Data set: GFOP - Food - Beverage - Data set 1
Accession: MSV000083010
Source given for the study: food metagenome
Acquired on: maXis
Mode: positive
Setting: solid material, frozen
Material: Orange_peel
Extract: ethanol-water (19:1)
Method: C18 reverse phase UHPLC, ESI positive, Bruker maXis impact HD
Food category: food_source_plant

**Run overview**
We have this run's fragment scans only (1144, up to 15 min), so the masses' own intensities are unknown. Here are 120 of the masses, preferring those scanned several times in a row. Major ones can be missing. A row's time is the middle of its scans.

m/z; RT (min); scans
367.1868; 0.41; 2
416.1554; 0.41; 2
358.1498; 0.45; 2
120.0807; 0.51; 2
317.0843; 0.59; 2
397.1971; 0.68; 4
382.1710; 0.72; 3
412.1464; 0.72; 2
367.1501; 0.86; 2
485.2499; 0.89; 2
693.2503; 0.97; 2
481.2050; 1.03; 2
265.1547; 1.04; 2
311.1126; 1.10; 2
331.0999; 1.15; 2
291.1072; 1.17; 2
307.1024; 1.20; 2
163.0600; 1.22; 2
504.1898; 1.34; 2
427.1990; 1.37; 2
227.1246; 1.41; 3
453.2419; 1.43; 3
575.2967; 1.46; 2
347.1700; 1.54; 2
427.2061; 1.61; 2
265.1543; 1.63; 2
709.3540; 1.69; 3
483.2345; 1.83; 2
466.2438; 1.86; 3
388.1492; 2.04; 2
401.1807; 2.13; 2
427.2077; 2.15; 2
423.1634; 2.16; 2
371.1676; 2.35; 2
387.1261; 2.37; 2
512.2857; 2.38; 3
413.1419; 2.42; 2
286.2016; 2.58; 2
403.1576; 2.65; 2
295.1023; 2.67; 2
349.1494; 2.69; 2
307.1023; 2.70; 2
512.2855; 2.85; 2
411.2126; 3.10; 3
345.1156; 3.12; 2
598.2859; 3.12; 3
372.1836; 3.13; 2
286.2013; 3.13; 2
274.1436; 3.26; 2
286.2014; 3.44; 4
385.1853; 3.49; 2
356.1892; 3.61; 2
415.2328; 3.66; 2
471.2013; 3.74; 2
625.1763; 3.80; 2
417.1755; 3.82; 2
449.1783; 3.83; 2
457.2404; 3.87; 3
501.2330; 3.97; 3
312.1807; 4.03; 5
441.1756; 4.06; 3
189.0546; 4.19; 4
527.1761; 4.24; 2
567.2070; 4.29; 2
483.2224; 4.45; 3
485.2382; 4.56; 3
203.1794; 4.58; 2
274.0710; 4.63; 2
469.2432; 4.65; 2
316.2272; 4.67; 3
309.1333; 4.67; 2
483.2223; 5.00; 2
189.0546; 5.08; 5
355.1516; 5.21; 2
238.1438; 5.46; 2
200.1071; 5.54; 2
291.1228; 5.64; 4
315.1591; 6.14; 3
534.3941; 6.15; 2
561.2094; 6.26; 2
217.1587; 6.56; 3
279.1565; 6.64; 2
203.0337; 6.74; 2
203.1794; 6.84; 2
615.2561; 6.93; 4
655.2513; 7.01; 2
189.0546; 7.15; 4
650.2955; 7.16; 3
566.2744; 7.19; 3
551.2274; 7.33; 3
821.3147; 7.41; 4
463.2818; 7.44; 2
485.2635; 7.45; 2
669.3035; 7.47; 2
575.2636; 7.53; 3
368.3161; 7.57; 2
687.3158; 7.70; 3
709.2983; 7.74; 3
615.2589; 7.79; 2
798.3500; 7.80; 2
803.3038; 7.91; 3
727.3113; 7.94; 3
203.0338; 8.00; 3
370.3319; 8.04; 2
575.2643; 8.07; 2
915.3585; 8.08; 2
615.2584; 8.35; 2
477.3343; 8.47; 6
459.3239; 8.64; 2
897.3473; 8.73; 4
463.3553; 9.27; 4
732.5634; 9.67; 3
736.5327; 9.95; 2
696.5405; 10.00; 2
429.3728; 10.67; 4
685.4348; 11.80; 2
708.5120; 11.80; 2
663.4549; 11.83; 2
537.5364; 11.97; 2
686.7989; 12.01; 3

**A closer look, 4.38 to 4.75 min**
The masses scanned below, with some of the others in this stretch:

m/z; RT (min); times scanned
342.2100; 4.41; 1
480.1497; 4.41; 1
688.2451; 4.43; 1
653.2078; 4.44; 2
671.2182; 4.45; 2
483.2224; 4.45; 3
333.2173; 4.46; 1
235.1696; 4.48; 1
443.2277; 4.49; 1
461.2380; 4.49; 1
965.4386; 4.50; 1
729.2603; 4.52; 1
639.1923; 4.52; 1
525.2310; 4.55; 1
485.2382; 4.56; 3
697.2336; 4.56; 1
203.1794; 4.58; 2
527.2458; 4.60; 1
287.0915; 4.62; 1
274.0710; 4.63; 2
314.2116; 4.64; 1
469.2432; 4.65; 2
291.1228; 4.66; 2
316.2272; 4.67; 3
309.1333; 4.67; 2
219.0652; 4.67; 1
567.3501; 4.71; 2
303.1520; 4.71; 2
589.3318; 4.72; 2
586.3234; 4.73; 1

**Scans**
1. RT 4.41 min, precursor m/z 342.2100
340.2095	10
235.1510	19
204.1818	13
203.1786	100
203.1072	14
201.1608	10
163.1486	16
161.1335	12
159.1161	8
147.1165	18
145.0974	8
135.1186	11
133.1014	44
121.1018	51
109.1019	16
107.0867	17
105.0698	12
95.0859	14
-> Ion formula C18H32NO3S+; adduct and structure open.
Annotated peaks: 95.0859: C7H11+ | 105.0698: C8H9+ | 109.1019: C8H13+ | 121.1018: C9H13+ | 133.1014: C10H13+ | 147.1165: C11H15+ (C7H17NO3S lost) | 159.1161: C12H15+ | 163.1486: C12H19+ (C6H13NO3S lost) | 203.1786: C15H23+ (C3H9NO3S lost) | 235.1510: C15H23S+ (C3H9NO3 lost)

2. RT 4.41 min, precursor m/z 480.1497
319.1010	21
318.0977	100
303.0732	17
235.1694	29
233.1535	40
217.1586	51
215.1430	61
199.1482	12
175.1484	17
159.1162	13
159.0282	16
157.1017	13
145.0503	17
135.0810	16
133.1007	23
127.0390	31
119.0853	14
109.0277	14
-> C22H26NO11+; most likely C22H25NO11 as [M+H]+. No structure assigned. Likely class: Quinolines and derivatives.
Annotated peaks: 109.0277: C6H5O2+ | 119.0853: C9H11+ | 127.0390: C6H7O3+ | 133.1007: C10H13+ | 135.0810: C9H11O+ | 145.0503: C6H9O4+ | 157.1017: C12H13+ | 159.0282: C6H7O5+ | 159.1162: C12H15+ | 175.1484: C13H19+ | 199.1482: C15H19+ | 215.1430: C15H19O+ | 217.1586: C15H21O+ | 233.1535: C15H21O2+ | 303.0732: C15H13NO6+• | 318.0977: C16H16NO6+ (C6H10O5 lost)

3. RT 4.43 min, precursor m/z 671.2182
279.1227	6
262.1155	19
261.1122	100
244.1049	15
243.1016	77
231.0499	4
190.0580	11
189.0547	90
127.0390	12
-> C30H39O17+; most likely C30H38O17 as [M+H]+. No structure assigned.
Annotated peaks: 127.0390: C6H7O3+ | 189.0547: C11H9O3+ | 231.0499: C9H11O7+ | 243.1016: C15H15O3+ | 261.1122: C15H17O4+ | 279.1227: C15H19O5+

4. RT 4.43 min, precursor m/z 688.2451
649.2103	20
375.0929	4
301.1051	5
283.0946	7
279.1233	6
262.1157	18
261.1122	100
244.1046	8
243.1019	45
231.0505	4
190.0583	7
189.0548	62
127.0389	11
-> Elutes with scan 3, and the two masses fit one molecule, C30H38O17, as [M+H]+ there and [M+NH4]+ here. That would make the ion C30H42NO17+.
Annotated peaks: 127.0389: C6H7O3+ | 189.0548: C11H9O3+ | 231.0505: C9H11O7+ | 243.1019: C15H15O3+ | 261.1122: C15H17O4+ | 279.1233: C15H19O5+ | 375.0929: C15H19O11+

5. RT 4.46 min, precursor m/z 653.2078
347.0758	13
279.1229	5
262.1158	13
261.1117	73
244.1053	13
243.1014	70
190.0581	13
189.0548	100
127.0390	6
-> Elutes with scan 3, and the two masses fit one molecule, C30H38O17, as [M+H]+ there and [M+H-H2O]+ here. That would make the ion C30H37O16+.
Annotated peaks: 127.0390: C6H7O3+ | 189.0548: C11H9O3+ | 243.1014: C15H15O3+ | 261.1117: C15H17O4+ | 279.1229: C15H19O5+ | 347.0758: C17H15O8+

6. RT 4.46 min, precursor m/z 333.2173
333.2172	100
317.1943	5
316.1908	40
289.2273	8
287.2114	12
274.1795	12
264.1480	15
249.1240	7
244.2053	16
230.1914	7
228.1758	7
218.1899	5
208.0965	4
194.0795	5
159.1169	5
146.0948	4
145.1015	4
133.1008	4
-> C19H29N2O3+; most likely C19H28N2O3 as [M+H]+. No structure assigned.
Annotated peaks: 133.1008: C10H13+ | 145.1015: C11H13+ (C8H16N2O3 lost) | 159.1169: C12H15+ (C7H14N2O3 lost) | 208.0965: C11H14NO3+ (C8H15N lost) | 218.1899: C15H24N+ (C4H5NO3 lost) | 244.2053: C17H26N+ (C2H3NO3 lost) | 249.1240: C13H17N2O3+ (C6H12 lost) | 274.1795: C17H24NO2+ (C2H5NO lost) | 287.2114: C18H27N2O+ (CH2O2 lost) | 289.2273: C18H29N2O+ (CO2 lost) | 316.1908: C19H26NO3+ (NH3 lost) | 333.2172: C19H29N2O3+ (precursor)

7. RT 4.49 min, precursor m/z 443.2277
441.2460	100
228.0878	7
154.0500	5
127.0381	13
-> Ion formula C22H35O9+; adduct and structure open. Another ion of the same compound would help confirm this. Much of the strong signal is not assigned to this ion.

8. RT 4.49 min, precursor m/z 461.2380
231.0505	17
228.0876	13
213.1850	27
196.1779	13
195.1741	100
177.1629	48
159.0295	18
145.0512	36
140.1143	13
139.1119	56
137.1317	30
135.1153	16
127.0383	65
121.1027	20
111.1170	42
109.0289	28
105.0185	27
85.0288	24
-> C22H37O10+; most likely C22H36O10 as [M+H]+. No structure assigned.
Chance of each structure for C22H36O10 [M+H]+: CC(CCC1C(C)CC(=O)CC1(C)C)OC1OC(COC(=O)CC(=O)O)C(O)C(O)C1O (in silico): 0.10 | other: 0.90
Annotated peaks: 85.0288: C4H5O2+ | 105.0185: C3H5O4+ | 109.0289: C6H5O2+ | 111.1170: C8H15+ | 127.0383: C6H7O3+ | 137.1317: C10H17+ | 139.1119: C9H15O+ | 159.0295: C6H7O5+ | 177.1629: C13H21+ | 195.1741: C13H23O+ | 213.1850: C13H25O2+ | 231.0505: C9H11O7+

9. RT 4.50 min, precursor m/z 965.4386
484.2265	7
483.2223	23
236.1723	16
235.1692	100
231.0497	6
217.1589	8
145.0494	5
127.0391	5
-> C48H69O20+; most likely C24H34O10 as [2M+H]+. No structure assigned. Another ion of the same compound would help confirm this.
Annotated peaks: 127.0391: C6H7O3+ | 145.0494: C6H9O4+ | 217.1589: C15H21O+ | 231.0497: C9H11O7+ | 235.1692: C15H23O2+ | 483.2223: C24H35O10+

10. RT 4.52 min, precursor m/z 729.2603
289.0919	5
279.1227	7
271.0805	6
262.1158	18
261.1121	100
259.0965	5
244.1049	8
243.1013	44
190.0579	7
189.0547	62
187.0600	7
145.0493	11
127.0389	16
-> Small ions: 145.0493 C6H9O4+, 127.0389 C6H7O3+.

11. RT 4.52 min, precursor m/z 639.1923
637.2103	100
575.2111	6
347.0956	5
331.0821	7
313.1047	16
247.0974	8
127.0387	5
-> Ion formula probably C29H35O16+. Much of the strong signal is not assigned to this ion.

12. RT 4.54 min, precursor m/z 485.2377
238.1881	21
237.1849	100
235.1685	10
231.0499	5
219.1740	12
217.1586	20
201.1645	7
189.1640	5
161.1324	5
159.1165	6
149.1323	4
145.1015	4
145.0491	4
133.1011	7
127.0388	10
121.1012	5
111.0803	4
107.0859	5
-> Ion formula C24H37O10+; adduct and structure open.
Annotated peaks: 107.0859: C8H11+ | 111.0803: C7H11O+ | 121.1012: C9H13+ | 127.0388: C6H7O3+ | 133.1011: C10H13+ | 145.0491: C6H9O4+ | 145.1015: C11H13+ | 149.1323: C11H17+ | 159.1165: C12H15+ | 161.1324: C12H17+ | 189.1640: C14H21+ | 201.1645: C15H21+ | 217.1586: C15H21O+ | 219.1740: C15H23O+ | 231.0499: C9H11O7+ | 235.1685: C15H23O2+ | 237.1849: C15H25O2+

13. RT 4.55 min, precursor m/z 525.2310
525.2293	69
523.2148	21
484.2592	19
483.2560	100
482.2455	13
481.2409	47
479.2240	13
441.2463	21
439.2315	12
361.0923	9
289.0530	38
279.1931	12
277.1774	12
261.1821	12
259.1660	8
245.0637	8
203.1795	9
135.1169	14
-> C24H38NaO11+; most likely C24H38O11 as [M+Na]+. No structure assigned.
Annotated peaks: 135.1169: C10H15+ | 203.1795: C15H23+ | 245.0637: C8H14NaO7+ | 259.1660: C15H24NaO2+ | 261.1821: C15H26NaO2+ | 277.1774: C15H26NaO3+ | 279.1931: C15H28NaO3+ | 289.0530: C9H14NaO9+ | 439.2315: C23H35O8+ (CH3NaO3 lost) | 441.2463: C21H38NaO8+ (C3O3 lost) | 479.2240: C23H36NaO9+ (CH2O2 lost) | 481.2409: C23H38NaO9+ (CO2 lost) | 525.2293: C24H38NaO11+ (precursor)

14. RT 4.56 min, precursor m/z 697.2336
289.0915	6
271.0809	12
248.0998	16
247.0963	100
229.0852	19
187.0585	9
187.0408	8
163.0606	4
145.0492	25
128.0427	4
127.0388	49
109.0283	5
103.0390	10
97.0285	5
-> C32H41O17+; most likely C32H40O17 as [M+H]+. No structure assigned.
Annotated peaks: 97.0285: C5H5O2+ | 103.0390: C4H7O3+ | 109.0283: C6H5O2+ | 127.0388: C6H7O3+ | 145.0492: C6H9O4+ | 163.0606: C6H11O5+ | 229.0852: C14H13O3+ | 247.0963: C14H15O4+ | 271.0809: C12H15O7+ | 289.0915: C12H17O8+

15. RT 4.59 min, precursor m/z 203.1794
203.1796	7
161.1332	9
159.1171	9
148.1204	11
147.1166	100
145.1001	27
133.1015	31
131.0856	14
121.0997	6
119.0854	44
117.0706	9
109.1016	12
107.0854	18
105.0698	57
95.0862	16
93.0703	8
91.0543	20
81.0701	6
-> Ion formula C15H23+; adduct and structure open.
Annotated peaks: 81.0701: C6H9+ (C9H14 lost) | 91.0543: C7H7+ (C8H16 lost) | 93.0703: C7H9+ (C8H14 lost) | 95.0862: C7H11+ (C8H12 lost) | 105.0698: C8H9+ (C7H14 lost) | 107.0854: C8H11+ (C7H12 lost) | 109.1016: C8H13+ (C7H10 lost) | 117.0706: C9H9+ (C6H14 lost) | 119.0854: C9H11+ (C6H12 lost) | 131.0856: C10H11+ (C5H12 lost) | 133.1015: C10H13+ (C5H10 lost) | 145.1001: C11H13+ (C4H10 lost) | 147.1166: C11H15+ (C4H8 lost) | 159.1171: C12H15+ (C3H8 lost) | 161.1332: C12H17+ (C3H6 lost) | 203.1796: C15H23+ (precursor)

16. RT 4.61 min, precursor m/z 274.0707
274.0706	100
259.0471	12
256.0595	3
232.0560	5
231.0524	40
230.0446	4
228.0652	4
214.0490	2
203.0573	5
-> C14H12NO5+; most likely C14H11NO5 as [M+H]+. No structure assigned.
Annotated peaks: 203.0573: C11H9NO3+• | 214.0490: C12H8NO3+ (C2H4O2 lost) | 228.0652: C13H10NO3+ (CH2O2 lost) | 230.0446: C12H8NO4+ (C2H4O lost) | 231.0524: C12H9NO4+• | 256.0595: C14H10NO4+ (H2O lost) | 259.0471: C13H9NO5+• | 274.0706: C14H12NO5+ (precursor)

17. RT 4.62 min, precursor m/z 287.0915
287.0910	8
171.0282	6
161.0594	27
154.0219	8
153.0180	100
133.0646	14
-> [M+H]+ of isosakuranetin (C16H14O5); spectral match. COc1ccc(C2CC(=O)c3c(O)cc(O)cc3O2)cc1. Class: Flavonoids.
Annotated peaks: 133.0646: C9H9O+ (C7H6O4 lost) | 153.0180: C7H5O4+ (C9H10O lost) | 161.0594: C10H9O2+ (C6H6O3 lost) | 287.0910: C16H15O5+ (precursor)

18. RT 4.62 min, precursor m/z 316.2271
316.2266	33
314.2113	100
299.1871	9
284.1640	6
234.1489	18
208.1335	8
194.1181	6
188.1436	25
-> C20H30NO2+; most likely C20H29NO2 as [M+H]+. No structure assigned.

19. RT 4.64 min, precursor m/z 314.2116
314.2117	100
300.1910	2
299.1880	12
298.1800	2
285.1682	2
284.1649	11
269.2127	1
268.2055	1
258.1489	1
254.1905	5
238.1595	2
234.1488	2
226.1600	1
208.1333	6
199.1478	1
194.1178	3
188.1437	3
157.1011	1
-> Ion formula C20H28NO2+; adduct and structure open.
Annotated peaks: 157.1011: C12H13+ (C8H15NO2 lost) | 188.1437: C13H18N+ (C7H10O2 lost) | 194.1178: C11H16NO2+ (C9H12 lost) | 199.1478: C15H19+ (C5H9NO2 lost) | 208.1333: C12H18NO2+ (C8H10 lost) | 234.1488: C14H20NO2+ (C6H8 lost) | 238.1595: C17H20N+ (C3H8O2 lost) | 254.1905: C18H24N+ (C2H4O2 lost) | 258.1489: C16H20NO2+ (C4H8 lost) | 268.2055: C19H26N+ (CH2O2 lost) | 284.1649: C18H22NO2+ (C2H6 lost) | 298.1800: C19H24NO2+ (CH4 lost) | 299.1880: C19H25NO2+• | 314.2117: C20H28NO2+ (precursor)

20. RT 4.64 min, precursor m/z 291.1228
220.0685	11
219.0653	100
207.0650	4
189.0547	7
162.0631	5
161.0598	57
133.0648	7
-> C16H19O5+; most likely C16H18O5 as [M+H]+. No structure assigned. Likely class: Coumarins and derivatives.
Chance of each structure: Isosibiricin, COc1cc(OC)c2ccc(=O)oc2c1CC(=O)C(C)C as [M+H]+: 0.10 | Sibiricin, COc1cc(OC)c2ccc(=O)oc2c1CC1OC1(C)C as [M+H]+: 0.04 | Isomexoticin, COc1cc(OC)c2ccc(=O)oc2c1CC(O)C(C)(C)O as [M+H-H2O]+: 0.03 | other: 0.83
Annotated peaks: 133.0648: C9H9O+ (C7H10O4 lost) | 161.0598: C10H9O2+ (C6H10O3 lost) | 189.0547: C11H9O3+ (C5H10O2 lost) | 207.0650: C11H11O4+ (C5H8O lost) | 219.0653: C12H11O4+ (C4H8O lost)

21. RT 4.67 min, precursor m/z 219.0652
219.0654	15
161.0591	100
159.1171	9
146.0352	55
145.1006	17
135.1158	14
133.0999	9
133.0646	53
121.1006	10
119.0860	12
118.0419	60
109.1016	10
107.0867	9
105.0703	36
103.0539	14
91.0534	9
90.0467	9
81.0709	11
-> Ion formula C12H11O4+; adduct and structure open.
Chance of each structure for C12H12O5 [M+H-H2O]+: Murrayacarpin B, COc1cc(OC)c2ccc(=O)oc2c1CO: 0.06 | COc1cc(C=C(C)C(=O)O)cc2c1OCO2: 0.05 | other: 0.89
Annotated peaks: 91.0534: C7H7+ (C5H4O4 lost) | 103.0539: C8H7+ (C4H4O4 lost) | 105.0703: C8H9+ (C4H2O4 lost) | 118.0419: C8H6O+• | 119.0860: C9H11+ (C3O4 lost) | 133.0646: C9H9O+ (C3H2O3 lost) | 146.0352: C9H6O2+• | 161.0591: C10H9O2+ (C2H2O2 lost) | 219.0654: C12H11O4+ (precursor)

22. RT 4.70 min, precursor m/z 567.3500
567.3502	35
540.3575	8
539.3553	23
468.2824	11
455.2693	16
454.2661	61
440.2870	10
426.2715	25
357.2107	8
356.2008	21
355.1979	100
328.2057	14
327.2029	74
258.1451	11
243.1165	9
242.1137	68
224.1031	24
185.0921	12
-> C27H47N6O7+; most likely C27H46N6O7 as [M+H]+. No structure assigned.
Chance of each structure for C27H46N6O7 [M+H]+: Cyclo(glycylleucylvalylleucylprolylseryl), CC(C)CC1N=C(O)C(C(C)C)N=C(O)C(CC(C)C)N=C(O)CN=C(O)C(CO)N=C(O)C2CCCN2C1=O: 0.09 | CCC(C)C1NC(=O)CNC(=O)C(CO)NC(=O)C2CCCN2C(=O)C(C(C)CC)NC(=O)C(C(C)C)NC1=O (in silico): 0.06 | other: 0.85
Annotated peaks: 185.0921: C8H13N2O3+ | 224.1031: C10H14N3O3+ | 242.1137: C10H16N3O4+ | 258.1451: C11H20N3O4+ | 327.2029: C15H27N4O4+ | 355.1979: C16H27N4O5+ | 426.2715: C20H36N5O5+ (C7H11NO2 lost) | 440.2870: C21H38N5O5+ (C6H9NO2 lost) | 454.2661: C21H36N5O6+ (C6H11NO lost) | 468.2824: C22H38N5O6+ (C5H9NO lost) | 539.3553: C26H47N6O6+ (CO lost) | 567.3502: C27H47N6O7+ (precursor)

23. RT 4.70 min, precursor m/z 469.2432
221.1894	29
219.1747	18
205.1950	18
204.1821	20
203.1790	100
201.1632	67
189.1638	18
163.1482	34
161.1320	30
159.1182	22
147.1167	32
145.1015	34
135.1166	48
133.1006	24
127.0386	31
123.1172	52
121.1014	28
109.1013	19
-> Ion formula C24H37O9+; adduct and structure open.
Annotated peaks: 109.1013: C8H13+ | 121.1014: C9H13+ | 123.1172: C9H15+ | 127.0386: C6H7O3+ | 133.1006: C10H13+ | 135.1166: C10H15+ | 145.1015: C11H13+ | 147.1167: C11H15+ | 161.1320: C12H17+ | 163.1482: C12H19+ | 189.1638: C14H21+ | 201.1632: C15H21+ | 203.1790: C15H23+ | 205.1950: C15H25+ | 219.1747: C15H23O+ | 221.1894: C15H25O+

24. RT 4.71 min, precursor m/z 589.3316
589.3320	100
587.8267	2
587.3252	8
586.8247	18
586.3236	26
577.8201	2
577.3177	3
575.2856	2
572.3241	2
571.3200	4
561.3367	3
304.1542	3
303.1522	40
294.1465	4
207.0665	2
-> Elutes with scan 22, and together they fit one molecule, C27H46N6O7, as [M+H]+ there and [M+Na]+ here. So this ion is probably C27H46N6NaO7+.

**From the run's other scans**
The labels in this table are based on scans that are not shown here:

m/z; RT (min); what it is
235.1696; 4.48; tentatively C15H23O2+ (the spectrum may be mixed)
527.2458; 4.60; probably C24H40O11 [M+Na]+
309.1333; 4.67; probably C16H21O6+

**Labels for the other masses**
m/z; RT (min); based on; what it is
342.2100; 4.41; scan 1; C18H32NO3S+
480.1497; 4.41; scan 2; probably C22H25NO11 [M+H]+
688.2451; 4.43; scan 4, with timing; probably [M+NH4]+ of the molecule that gives 671.2182 (C30H38O17)
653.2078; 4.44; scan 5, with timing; probably [M+H-H2O]+ of the molecule that gives 671.2182 (C30H38O17)
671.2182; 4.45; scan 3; probably C30H38O17 [M+H]+
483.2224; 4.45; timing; probably [M+H]+ of the molecule that gives 965.4386 (C24H34O10)
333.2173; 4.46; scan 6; probably C19H28N2O3 [M+H]+
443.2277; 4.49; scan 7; probably C22H35O9+ (the spectrum may be mixed)
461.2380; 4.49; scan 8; probably C22H36O10 [M+H]+
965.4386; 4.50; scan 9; probably C24H34O10 [2M+H]+
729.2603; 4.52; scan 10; unassigned
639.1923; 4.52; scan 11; tentatively C29H35O16+ (the spectrum may be mixed)
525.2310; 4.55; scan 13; probably C24H38O11 [M+Na]+
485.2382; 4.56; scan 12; C24H37O10+
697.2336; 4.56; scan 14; probably C32H40O17 [M+H]+
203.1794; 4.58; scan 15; C15H23+
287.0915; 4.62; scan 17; putatively isosakuranetin, C16H14O5 [M+H]+
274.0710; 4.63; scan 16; probably C14H11NO5 [M+H]+
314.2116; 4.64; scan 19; C20H28NO2+
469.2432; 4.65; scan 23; C24H37O9+
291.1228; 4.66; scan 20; probably C16H18O5 [M+H]+
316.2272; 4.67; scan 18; probably C20H29NO2 [M+H]+
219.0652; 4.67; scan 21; C12H11O4+
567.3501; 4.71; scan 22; probably C27H46N6O7 [M+H]+
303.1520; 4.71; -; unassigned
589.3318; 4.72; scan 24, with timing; probably [M+Na]+ of the molecule that gives 567.3501 (C27H46N6O7)
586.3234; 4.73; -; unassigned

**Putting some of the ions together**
- At 4.45 min, 3 masses probably come from one molecule, C30H38O17: 671.2182 [M+H]+, 688.2451 [M+NH4]+ and 653.2078 [M+H-H2O]+.
- At 4.50 min, 2 masses probably come from one molecule, C24H34O10: 965.4386 [2M+H]+ and 483.2224 [M+H]+.
- At 4.71 min, 2 masses probably come from one molecule, C27H46N6O7: 567.3501 [M+H]+ and 589.3318 [M+Na]+.